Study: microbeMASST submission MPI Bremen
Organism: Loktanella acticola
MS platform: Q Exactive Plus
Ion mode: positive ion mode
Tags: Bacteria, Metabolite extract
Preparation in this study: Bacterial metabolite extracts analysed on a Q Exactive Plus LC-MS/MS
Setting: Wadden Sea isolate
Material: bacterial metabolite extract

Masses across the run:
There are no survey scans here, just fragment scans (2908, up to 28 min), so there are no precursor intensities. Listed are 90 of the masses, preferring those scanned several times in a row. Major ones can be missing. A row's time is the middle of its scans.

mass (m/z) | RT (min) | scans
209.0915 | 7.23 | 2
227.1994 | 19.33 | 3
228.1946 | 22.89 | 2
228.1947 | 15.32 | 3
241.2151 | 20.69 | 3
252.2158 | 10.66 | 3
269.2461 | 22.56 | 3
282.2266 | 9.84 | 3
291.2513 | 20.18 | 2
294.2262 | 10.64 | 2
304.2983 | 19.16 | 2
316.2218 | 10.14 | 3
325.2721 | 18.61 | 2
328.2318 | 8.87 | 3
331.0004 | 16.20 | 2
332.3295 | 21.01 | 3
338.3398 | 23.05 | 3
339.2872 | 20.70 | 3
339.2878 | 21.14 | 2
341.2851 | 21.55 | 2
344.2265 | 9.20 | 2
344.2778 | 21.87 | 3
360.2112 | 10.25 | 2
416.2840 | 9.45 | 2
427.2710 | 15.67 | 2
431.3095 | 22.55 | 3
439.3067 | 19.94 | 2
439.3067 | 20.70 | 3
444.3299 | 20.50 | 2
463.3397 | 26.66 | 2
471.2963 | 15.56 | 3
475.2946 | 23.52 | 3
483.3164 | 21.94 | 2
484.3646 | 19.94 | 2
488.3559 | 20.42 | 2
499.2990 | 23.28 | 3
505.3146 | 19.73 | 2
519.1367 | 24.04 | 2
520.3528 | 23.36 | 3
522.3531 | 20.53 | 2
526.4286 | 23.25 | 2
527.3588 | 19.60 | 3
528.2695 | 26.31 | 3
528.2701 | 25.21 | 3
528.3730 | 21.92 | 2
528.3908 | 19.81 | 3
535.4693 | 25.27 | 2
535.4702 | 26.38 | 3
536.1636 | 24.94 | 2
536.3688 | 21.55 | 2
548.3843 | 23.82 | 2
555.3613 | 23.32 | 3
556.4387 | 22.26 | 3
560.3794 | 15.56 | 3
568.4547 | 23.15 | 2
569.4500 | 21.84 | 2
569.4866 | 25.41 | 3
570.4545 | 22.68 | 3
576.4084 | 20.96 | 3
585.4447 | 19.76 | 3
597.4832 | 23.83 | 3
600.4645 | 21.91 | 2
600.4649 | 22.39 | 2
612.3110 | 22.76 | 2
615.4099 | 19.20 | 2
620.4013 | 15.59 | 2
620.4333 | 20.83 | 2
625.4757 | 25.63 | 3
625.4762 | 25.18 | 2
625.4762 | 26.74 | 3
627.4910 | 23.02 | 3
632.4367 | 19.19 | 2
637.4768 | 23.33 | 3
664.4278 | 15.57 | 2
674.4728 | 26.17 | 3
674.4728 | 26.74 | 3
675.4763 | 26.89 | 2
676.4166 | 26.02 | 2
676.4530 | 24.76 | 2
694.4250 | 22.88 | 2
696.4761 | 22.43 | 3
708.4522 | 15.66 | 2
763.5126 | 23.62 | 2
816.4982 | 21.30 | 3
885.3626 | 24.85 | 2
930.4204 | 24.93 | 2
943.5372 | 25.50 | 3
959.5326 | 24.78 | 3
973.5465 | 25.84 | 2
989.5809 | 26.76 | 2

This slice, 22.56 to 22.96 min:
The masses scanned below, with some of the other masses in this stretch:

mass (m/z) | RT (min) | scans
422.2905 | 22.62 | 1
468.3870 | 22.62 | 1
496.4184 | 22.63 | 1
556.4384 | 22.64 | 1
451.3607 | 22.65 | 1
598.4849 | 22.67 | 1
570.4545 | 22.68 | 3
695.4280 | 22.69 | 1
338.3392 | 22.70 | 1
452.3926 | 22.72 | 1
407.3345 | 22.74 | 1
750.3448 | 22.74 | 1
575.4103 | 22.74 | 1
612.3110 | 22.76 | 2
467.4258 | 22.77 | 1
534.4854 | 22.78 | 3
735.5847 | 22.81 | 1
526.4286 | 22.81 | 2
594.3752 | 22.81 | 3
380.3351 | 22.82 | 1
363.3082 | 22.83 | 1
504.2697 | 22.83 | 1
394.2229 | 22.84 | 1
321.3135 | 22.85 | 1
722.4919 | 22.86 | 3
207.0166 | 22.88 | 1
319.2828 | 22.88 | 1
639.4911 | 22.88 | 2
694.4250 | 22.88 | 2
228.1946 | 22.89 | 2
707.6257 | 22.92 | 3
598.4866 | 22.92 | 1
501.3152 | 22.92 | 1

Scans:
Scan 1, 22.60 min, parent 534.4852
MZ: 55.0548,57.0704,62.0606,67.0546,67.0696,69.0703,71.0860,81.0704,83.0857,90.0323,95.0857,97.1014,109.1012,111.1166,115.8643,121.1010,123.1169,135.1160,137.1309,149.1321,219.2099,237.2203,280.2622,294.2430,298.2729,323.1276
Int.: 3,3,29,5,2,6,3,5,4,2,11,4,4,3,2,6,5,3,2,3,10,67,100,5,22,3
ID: Ion C34H64NO3+, likely [M+H]+ of C34H63NO3; structure open.
Fragment ions: 62.0606 C2H8NO+ | 67.0546 C5H7+ | 69.0703 C5H9+ | 81.0704 C6H9+ | 83.0857 C6H11+ | 95.0857 C7H11+ | 97.1014 C7H13+ | 109.1012 C8H13+ | 121.1010 C9H13+ | 123.1169 C9H15+ | 219.2099 C16H27+ | 237.2203 C16H29O+ | 280.2622 C18H34NO+ | 294.2430 C18H32NO2+ | 298.2729 C18H36NO2+

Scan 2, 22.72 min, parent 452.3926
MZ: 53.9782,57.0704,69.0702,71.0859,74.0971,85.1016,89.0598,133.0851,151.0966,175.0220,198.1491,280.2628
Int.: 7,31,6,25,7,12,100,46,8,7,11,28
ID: Ion C24H54NO6+, likely [M+NH4]+ of C24H50O6; structure open.
Possible structures for C24H50O6 [M+NH4]+ (probability): CCCCCCCCCCCCCCOCCOCCOCCOCCOCCO 46% | none of these 54%
Fragment ions: 57.0704 C4H9+ | 69.0702 C5H9+ | 71.0859 C5H11+ | 85.1016 C6H13+ | 151.0966 C6H15O4+ | 198.1491 C11H20NO2+

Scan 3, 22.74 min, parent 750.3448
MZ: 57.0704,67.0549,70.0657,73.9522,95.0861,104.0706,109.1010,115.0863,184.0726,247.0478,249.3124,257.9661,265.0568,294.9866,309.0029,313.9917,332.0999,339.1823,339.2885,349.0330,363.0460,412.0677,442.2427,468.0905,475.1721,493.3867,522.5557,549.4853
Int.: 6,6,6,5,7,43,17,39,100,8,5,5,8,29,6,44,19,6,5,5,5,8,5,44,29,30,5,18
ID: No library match. No confident formula. Low-mass fragments fit 115.0863 C5H11N2O+, 109.1010 C8H13+, 104.0706 C4H10NO2+, 57.0704 C4H9+.

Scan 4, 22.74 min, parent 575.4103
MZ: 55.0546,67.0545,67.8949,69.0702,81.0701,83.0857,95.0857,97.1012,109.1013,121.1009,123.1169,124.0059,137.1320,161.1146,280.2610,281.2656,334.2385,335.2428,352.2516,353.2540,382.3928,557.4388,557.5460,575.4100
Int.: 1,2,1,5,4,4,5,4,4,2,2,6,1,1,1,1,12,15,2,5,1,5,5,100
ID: Ion C29H60NaO9+, likely [M+Na]+ of C29H60O9; structure open. Another ion of the same compound would help confirm this.
Fragment ions: 55.0546 C4H7+ | 67.0545 C5H7+ | 69.0702 C5H9+ | 81.0701 C6H9+ | 83.0857 C6H11+ | 95.0857 C7H11+ | 97.1012 C7H13+ | 109.1013 C8H13+ | 121.1009 C9H13+ | 123.1169 C9H15+ | 137.1320 C10H17+ | 335.2428 C17H35O6+ | 353.2540 C17H37O7+ | 575.4100 C29H60NaO9+ precursor

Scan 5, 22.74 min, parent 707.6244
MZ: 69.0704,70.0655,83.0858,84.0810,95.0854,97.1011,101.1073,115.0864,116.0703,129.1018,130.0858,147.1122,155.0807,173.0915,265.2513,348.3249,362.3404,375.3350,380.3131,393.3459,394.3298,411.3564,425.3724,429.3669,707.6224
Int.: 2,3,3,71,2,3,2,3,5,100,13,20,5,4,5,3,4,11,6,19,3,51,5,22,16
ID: Best ion formula, uncertain: C43H83N2O5+.
Fragment ions: 84.0810 C5H10N+ | 116.0703 C5H10NO2+ | 129.1018 C6H13N2O+ | 130.0858 C6H12NO2+ | 147.1122 C6H15N2O2+ | 155.0807 C7H11N2O2+ | 173.0915 C7H13N2O3+ | 265.2513 C18H33O+ | 375.3350 C24H43N2O+ | 393.3459 C24H45N2O2+ | 411.3564 C24H47N2O3+ | 425.3724 C25H49N2O3+ | 429.3669 C24H49N2O4+ | 707.6224 C43H83N2O5+ precursor

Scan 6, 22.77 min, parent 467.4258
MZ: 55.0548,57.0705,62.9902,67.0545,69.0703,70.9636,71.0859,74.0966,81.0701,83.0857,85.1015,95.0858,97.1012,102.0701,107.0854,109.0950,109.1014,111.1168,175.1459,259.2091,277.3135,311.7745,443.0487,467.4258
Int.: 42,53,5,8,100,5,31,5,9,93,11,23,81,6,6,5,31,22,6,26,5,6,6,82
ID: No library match. Tentative formulas, best first: C30H59OS+, score 0.38. Low-mass fragments fit 111.1168 C8H15+, 109.1014 C8H13+, 107.0854 C8H11+, 97.1012 C7H13+, 95.0858 C7H11+, 85.1015 C6H13+, 83.0857 C6H11+, 81.0701 C6H9+, 74.0966 C4H12N+, 71.0859 C5H11+, 69.0703 C5H9+, 67.0545 C5H7+.

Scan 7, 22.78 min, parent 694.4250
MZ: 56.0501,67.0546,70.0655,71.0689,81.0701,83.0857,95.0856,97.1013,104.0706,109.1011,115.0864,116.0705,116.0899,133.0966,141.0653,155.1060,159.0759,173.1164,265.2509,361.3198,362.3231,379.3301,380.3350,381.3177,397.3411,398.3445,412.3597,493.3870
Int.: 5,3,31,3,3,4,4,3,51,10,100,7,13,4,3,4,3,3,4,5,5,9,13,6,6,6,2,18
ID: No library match. No confident formula. Low-mass fragments fit 116.0705 C5H10NO2+, 115.0864 C5H11N2O+, 109.1011 C8H13+, 104.0706 C4H10NO2+, 70.0655 C4H8N+. Often a marker: 70.0655 (proline immonium); isomers are possible.

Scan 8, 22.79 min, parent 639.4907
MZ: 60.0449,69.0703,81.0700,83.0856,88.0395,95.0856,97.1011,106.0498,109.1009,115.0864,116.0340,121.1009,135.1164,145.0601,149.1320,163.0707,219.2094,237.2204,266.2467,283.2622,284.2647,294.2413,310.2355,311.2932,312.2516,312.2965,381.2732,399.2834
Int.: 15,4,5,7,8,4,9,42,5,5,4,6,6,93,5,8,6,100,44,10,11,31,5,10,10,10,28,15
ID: Ion C36H67N2O7+, likely [M+H]+ of C36H66N2O7; structure open.
Fragment ions: 60.0449 C2H6NO+ | 81.0700 C6H9+ | 83.0856 C6H11+ | 88.0395 C3H6NO2+ | 95.0856 C7H11+ | 97.1011 C7H13+ | 106.0498 C3H8NO3+ | 109.1009 C8H13+ | 115.0864 C5H11N2O+ | 116.0340 C4H6NO3+ | 121.1009 C9H13+ | 135.1164 C10H15+ | 145.0601 C5H9N2O3+ | 149.1320 C11H17+ | 163.0707 C5H11N2O4+ | 237.2204 C16H29O+ | 266.2467 C17H32NO+ | 283.2622 C18H35O2+ | 294.2413 C18H32NO2+ | 311.2932 C20H39O2+ | 381.2732 C21H37N2O4+ | 399.2834 C21H39N2O5+

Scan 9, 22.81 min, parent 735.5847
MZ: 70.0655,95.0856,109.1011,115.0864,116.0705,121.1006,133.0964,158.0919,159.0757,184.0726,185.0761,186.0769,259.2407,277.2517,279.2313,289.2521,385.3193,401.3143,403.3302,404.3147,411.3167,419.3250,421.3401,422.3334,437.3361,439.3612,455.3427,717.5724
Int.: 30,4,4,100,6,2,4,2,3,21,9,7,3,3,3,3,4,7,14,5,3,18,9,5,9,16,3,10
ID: Best ion formula, uncertain: C43H79N2O7+.
Fragment ions: 70.0655 C4H8N+ | 95.0856 C7H11+ | 115.0864 C5H11N2O+ | 116.0705 C5H10NO2+ | 133.0964 C5H13N2O2+ | 385.3193 C25H41N2O+ | 401.3143 C25H41N2O2+ | 403.3302 C25H43N2O2+ | 404.3147 C25H42NO3+ | 419.3250 C25H43N2O3+ | 437.3361 C25H45N2O4+

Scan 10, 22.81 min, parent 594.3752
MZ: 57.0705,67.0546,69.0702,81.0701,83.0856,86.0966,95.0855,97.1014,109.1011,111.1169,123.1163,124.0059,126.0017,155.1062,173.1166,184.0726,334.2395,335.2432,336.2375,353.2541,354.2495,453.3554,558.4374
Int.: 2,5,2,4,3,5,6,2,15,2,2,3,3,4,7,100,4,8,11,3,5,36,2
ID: Best ion formula, uncertain: C29H57NO9P+. Likely class: Glycerophospholipids.
Fragment ions: 67.0546 C5H7+ | 86.0966 C5H12N+ | 95.0855 C7H11+ | 109.1011 C8H13+ | 173.1166 C9H17O3+ | 184.0726 C5H15NO4P+ | 335.2432 C17H35O6+ | 336.2375 C16H34NO6+ | 453.3554 C27H49O5+

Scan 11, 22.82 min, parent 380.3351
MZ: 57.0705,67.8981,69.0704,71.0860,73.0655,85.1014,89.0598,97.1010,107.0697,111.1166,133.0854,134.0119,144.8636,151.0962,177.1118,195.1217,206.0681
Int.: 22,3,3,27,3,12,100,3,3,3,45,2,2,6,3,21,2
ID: Likely 3,6,9,12-Tetraoxatetracosan-1-ol, CCCCCCCCCCCCOCCOCCOCCOCCO or a close isomer (C20H42O5, [M+NH4]+). Likely class: Organooxygen compounds.
Fragment ions: 57.0705 C4H9+ | 71.0860 C5H11+ | 85.1014 C6H13+ | 151.0962 C6H15O4+ | 195.1217 C8H19O5+

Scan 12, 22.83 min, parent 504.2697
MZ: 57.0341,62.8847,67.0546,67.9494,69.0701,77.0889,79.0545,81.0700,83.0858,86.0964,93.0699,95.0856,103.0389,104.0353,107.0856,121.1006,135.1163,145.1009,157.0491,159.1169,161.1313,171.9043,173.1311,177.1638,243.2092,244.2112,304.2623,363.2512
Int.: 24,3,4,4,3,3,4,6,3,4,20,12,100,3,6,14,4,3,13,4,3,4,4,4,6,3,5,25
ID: Best ion formula, uncertain: C24H43NO8P+.
Fragment ions: 57.0341 C3H5O+ | 67.0546 C5H7+ | 81.0700 C6H9+ | 93.0699 C7H9+ | 95.0856 C7H11+ | 103.0389 C4H7O3+ | 107.0856 C8H11+ | 121.1006 C9H13+ | 157.0491 C7H9O4+ | 177.1638 C13H21+ | 304.2623 C20H34NO+ | 363.2512 C22H35O4+

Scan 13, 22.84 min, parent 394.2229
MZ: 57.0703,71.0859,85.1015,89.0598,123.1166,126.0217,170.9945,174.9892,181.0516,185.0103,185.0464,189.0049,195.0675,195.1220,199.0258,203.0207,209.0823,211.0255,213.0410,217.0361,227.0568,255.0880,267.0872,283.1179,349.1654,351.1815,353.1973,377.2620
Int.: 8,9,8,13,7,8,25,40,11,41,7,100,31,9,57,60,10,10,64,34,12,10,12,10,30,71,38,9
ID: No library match. No confident formula. Losses from the precursor: C2H7N to 349.1654. Low-mass fragments fit 123.1166 C9H15+, 89.0598 C4H9O2+, 85.1015 C6H13+, 71.0859 C5H11+, 57.0703 C4H9+.

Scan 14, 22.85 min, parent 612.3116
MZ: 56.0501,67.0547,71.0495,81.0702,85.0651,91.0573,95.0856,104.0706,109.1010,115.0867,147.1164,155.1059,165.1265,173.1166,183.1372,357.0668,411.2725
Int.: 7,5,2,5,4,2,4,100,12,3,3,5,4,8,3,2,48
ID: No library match. No confident formula. Low-mass fragments fit 109.1010 C8H13+, 104.0706 C4H10NO2+.

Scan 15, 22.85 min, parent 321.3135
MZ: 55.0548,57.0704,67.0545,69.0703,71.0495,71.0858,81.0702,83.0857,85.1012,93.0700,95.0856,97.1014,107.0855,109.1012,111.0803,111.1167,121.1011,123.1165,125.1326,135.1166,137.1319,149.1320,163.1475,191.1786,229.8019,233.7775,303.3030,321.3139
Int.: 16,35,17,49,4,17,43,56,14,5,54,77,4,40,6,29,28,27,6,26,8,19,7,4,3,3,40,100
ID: Composition C22H41O+; not identified further. Likely class: Fatty Acyls.
Fragment ions: 55.0548 C4H7+ | 57.0704 C4H9+ | 67.0545 C5H7+ | 69.0703 C5H9+ | 71.0495 C4H7O+ | 71.0858 C5H11+ | 81.0702 C6H9+ | 83.0857 C6H11+ | 85.1012 C6H13+ | 93.0700 C7H9+ | 95.0856 C7H11+ | 97.1014 C7H13+ | 107.0855 C8H11+ | 109.1012 C8H13+ | 111.0803 C7H11O+ | 111.1167 C8H15+ | 121.1011 C9H13+ | 123.1165 C9H15+ | 125.1326 C9H17+ | 135.1166 C10H15+ | 137.1319 C10H17+ | 149.1320 C11H17+ | 163.1475 C12H19+ | 191.1786 C14H23+ | 303.3030 C22H39+ loss of H2O | 321.3139 C22H41O+ precursor

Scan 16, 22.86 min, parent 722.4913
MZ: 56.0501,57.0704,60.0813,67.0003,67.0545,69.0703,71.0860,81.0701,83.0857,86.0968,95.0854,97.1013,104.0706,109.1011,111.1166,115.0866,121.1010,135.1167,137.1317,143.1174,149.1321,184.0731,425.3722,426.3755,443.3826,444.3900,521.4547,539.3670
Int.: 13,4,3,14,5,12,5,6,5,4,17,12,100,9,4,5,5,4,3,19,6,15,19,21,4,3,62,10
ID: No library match. No confident formula. Low-mass fragments fit 149.1321 C11H17+, 143.1174 C7H15N2O+, 109.1011 C8H13+, 104.0706 C4H10NO2+, 97.1013 C7H13+, 95.0854 C7H11+, 81.0701 C6H9+, 69.0703 C5H9+, 67.0545 C5H7+.

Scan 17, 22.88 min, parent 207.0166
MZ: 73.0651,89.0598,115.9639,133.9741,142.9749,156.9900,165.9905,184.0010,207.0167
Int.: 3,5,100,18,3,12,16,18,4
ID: Likely inorganic or metal-containing ion.

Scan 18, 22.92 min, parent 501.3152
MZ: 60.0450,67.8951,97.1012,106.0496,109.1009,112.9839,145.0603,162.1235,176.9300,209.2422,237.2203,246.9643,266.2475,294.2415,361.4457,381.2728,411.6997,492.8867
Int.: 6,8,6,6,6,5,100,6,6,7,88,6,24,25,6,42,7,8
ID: Ion C25H45N2O8+, likely [M+H]+ of C25H44N2O8; structure open.
Fragment ions: 60.0450 C2H6NO+ | 97.1012 C7H13+ | 106.0496 C3H8NO3+ | 109.1009 C8H13+ | 145.0603 C5H9N2O3+ | 237.2203 C16H29O+ | 266.2475 C17H32NO+ | 294.2415 C18H32NO2+ | 381.2728 C21H37N2O4+

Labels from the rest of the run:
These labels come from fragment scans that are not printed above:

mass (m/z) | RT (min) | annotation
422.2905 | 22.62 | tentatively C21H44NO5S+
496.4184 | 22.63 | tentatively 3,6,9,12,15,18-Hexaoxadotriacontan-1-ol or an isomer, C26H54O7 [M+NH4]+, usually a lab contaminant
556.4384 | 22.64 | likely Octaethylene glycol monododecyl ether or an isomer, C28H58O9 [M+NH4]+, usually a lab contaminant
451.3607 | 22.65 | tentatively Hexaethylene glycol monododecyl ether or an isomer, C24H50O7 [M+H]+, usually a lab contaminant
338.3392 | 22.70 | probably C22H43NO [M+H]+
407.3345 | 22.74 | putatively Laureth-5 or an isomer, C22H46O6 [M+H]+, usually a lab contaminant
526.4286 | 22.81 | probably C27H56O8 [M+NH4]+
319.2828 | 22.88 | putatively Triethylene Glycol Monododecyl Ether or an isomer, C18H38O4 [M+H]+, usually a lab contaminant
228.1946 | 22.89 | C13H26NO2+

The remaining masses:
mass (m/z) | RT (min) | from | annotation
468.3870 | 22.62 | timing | probably [M+NH4]+ of the molecule that gives 451.3607 (tentatively Hexaethylene glycol monododecyl ether or an isomer), usually a lab contaminant
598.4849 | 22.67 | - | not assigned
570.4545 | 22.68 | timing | probably [M+NH4]+ of the molecule that gives 575.4103 (C29H60O9)
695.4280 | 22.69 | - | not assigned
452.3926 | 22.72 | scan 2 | probably C24H50O6 [M+NH4]+, in a PEG-type series, so probably a contaminant
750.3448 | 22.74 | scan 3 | not assigned
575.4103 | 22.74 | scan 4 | probably C29H60O9 [M+Na]+
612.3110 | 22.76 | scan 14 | not assigned
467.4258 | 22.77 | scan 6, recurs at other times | not assigned (perhaps background, or a peak's tail)
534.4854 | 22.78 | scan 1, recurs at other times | probably C34H63NO3 [M+H]+ (perhaps background, or a peak's tail)
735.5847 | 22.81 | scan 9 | tentatively C43H79N2O7+
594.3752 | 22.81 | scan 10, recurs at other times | tentatively C29H57NO9P+ (perhaps background, or a peak's tail)
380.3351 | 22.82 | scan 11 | likely 3,6,9,12-Tetraoxatetracosan-1-ol or an isomer, C20H42O5 [M+NH4]+, usually a lab contaminant
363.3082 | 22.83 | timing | probably [M+H]+ of the molecule that gives 380.3351 (likely 3,6,9,12-Tetraoxatetracosan-1-ol or an isomer), usually a lab contaminant
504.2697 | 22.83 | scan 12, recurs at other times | tentatively C24H43NO8P+ (perhaps background, or a peak's tail)
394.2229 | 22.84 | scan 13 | not assigned
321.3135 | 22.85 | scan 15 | C22H41O+
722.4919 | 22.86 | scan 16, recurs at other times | not assigned (perhaps background, or a peak's tail)
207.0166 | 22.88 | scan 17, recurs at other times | probably an inorganic or metal-containing ion (perhaps background, or a peak's tail)
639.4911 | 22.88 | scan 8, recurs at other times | probably C36H66N2O7 [M+H]+ (perhaps background, or a peak's tail)
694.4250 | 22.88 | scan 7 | not assigned
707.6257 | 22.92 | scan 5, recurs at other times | tentatively C43H83N2O5+ (perhaps background, or a peak's tail)
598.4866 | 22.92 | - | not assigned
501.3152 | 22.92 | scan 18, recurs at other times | probably C25H44N2O8 [M+H]+ (perhaps background, or a peak's tail)

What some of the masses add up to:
- At 22.65 min, 2 masses probably come from one molecule, tentatively Hexaethylene glycol monododecyl ether or an isomer (C24H50O7), usually a lab contaminant: 451.3607 [M+H]+ and 468.3870 [M+NH4]+.
- At 22.74 min, 2 masses probably come from one molecule, C29H60O9: 575.4103 [M+Na]+ and 570.4545 [M+NH4]+.
- At 22.82 min, 2 masses probably come from one molecule, likely 3,6,9,12-Tetraoxatetracosan-1-ol or an isomer (C20H42O5), usually a lab contaminant: 380.3351 [M+NH4]+ and 363.3082 [M+H]+.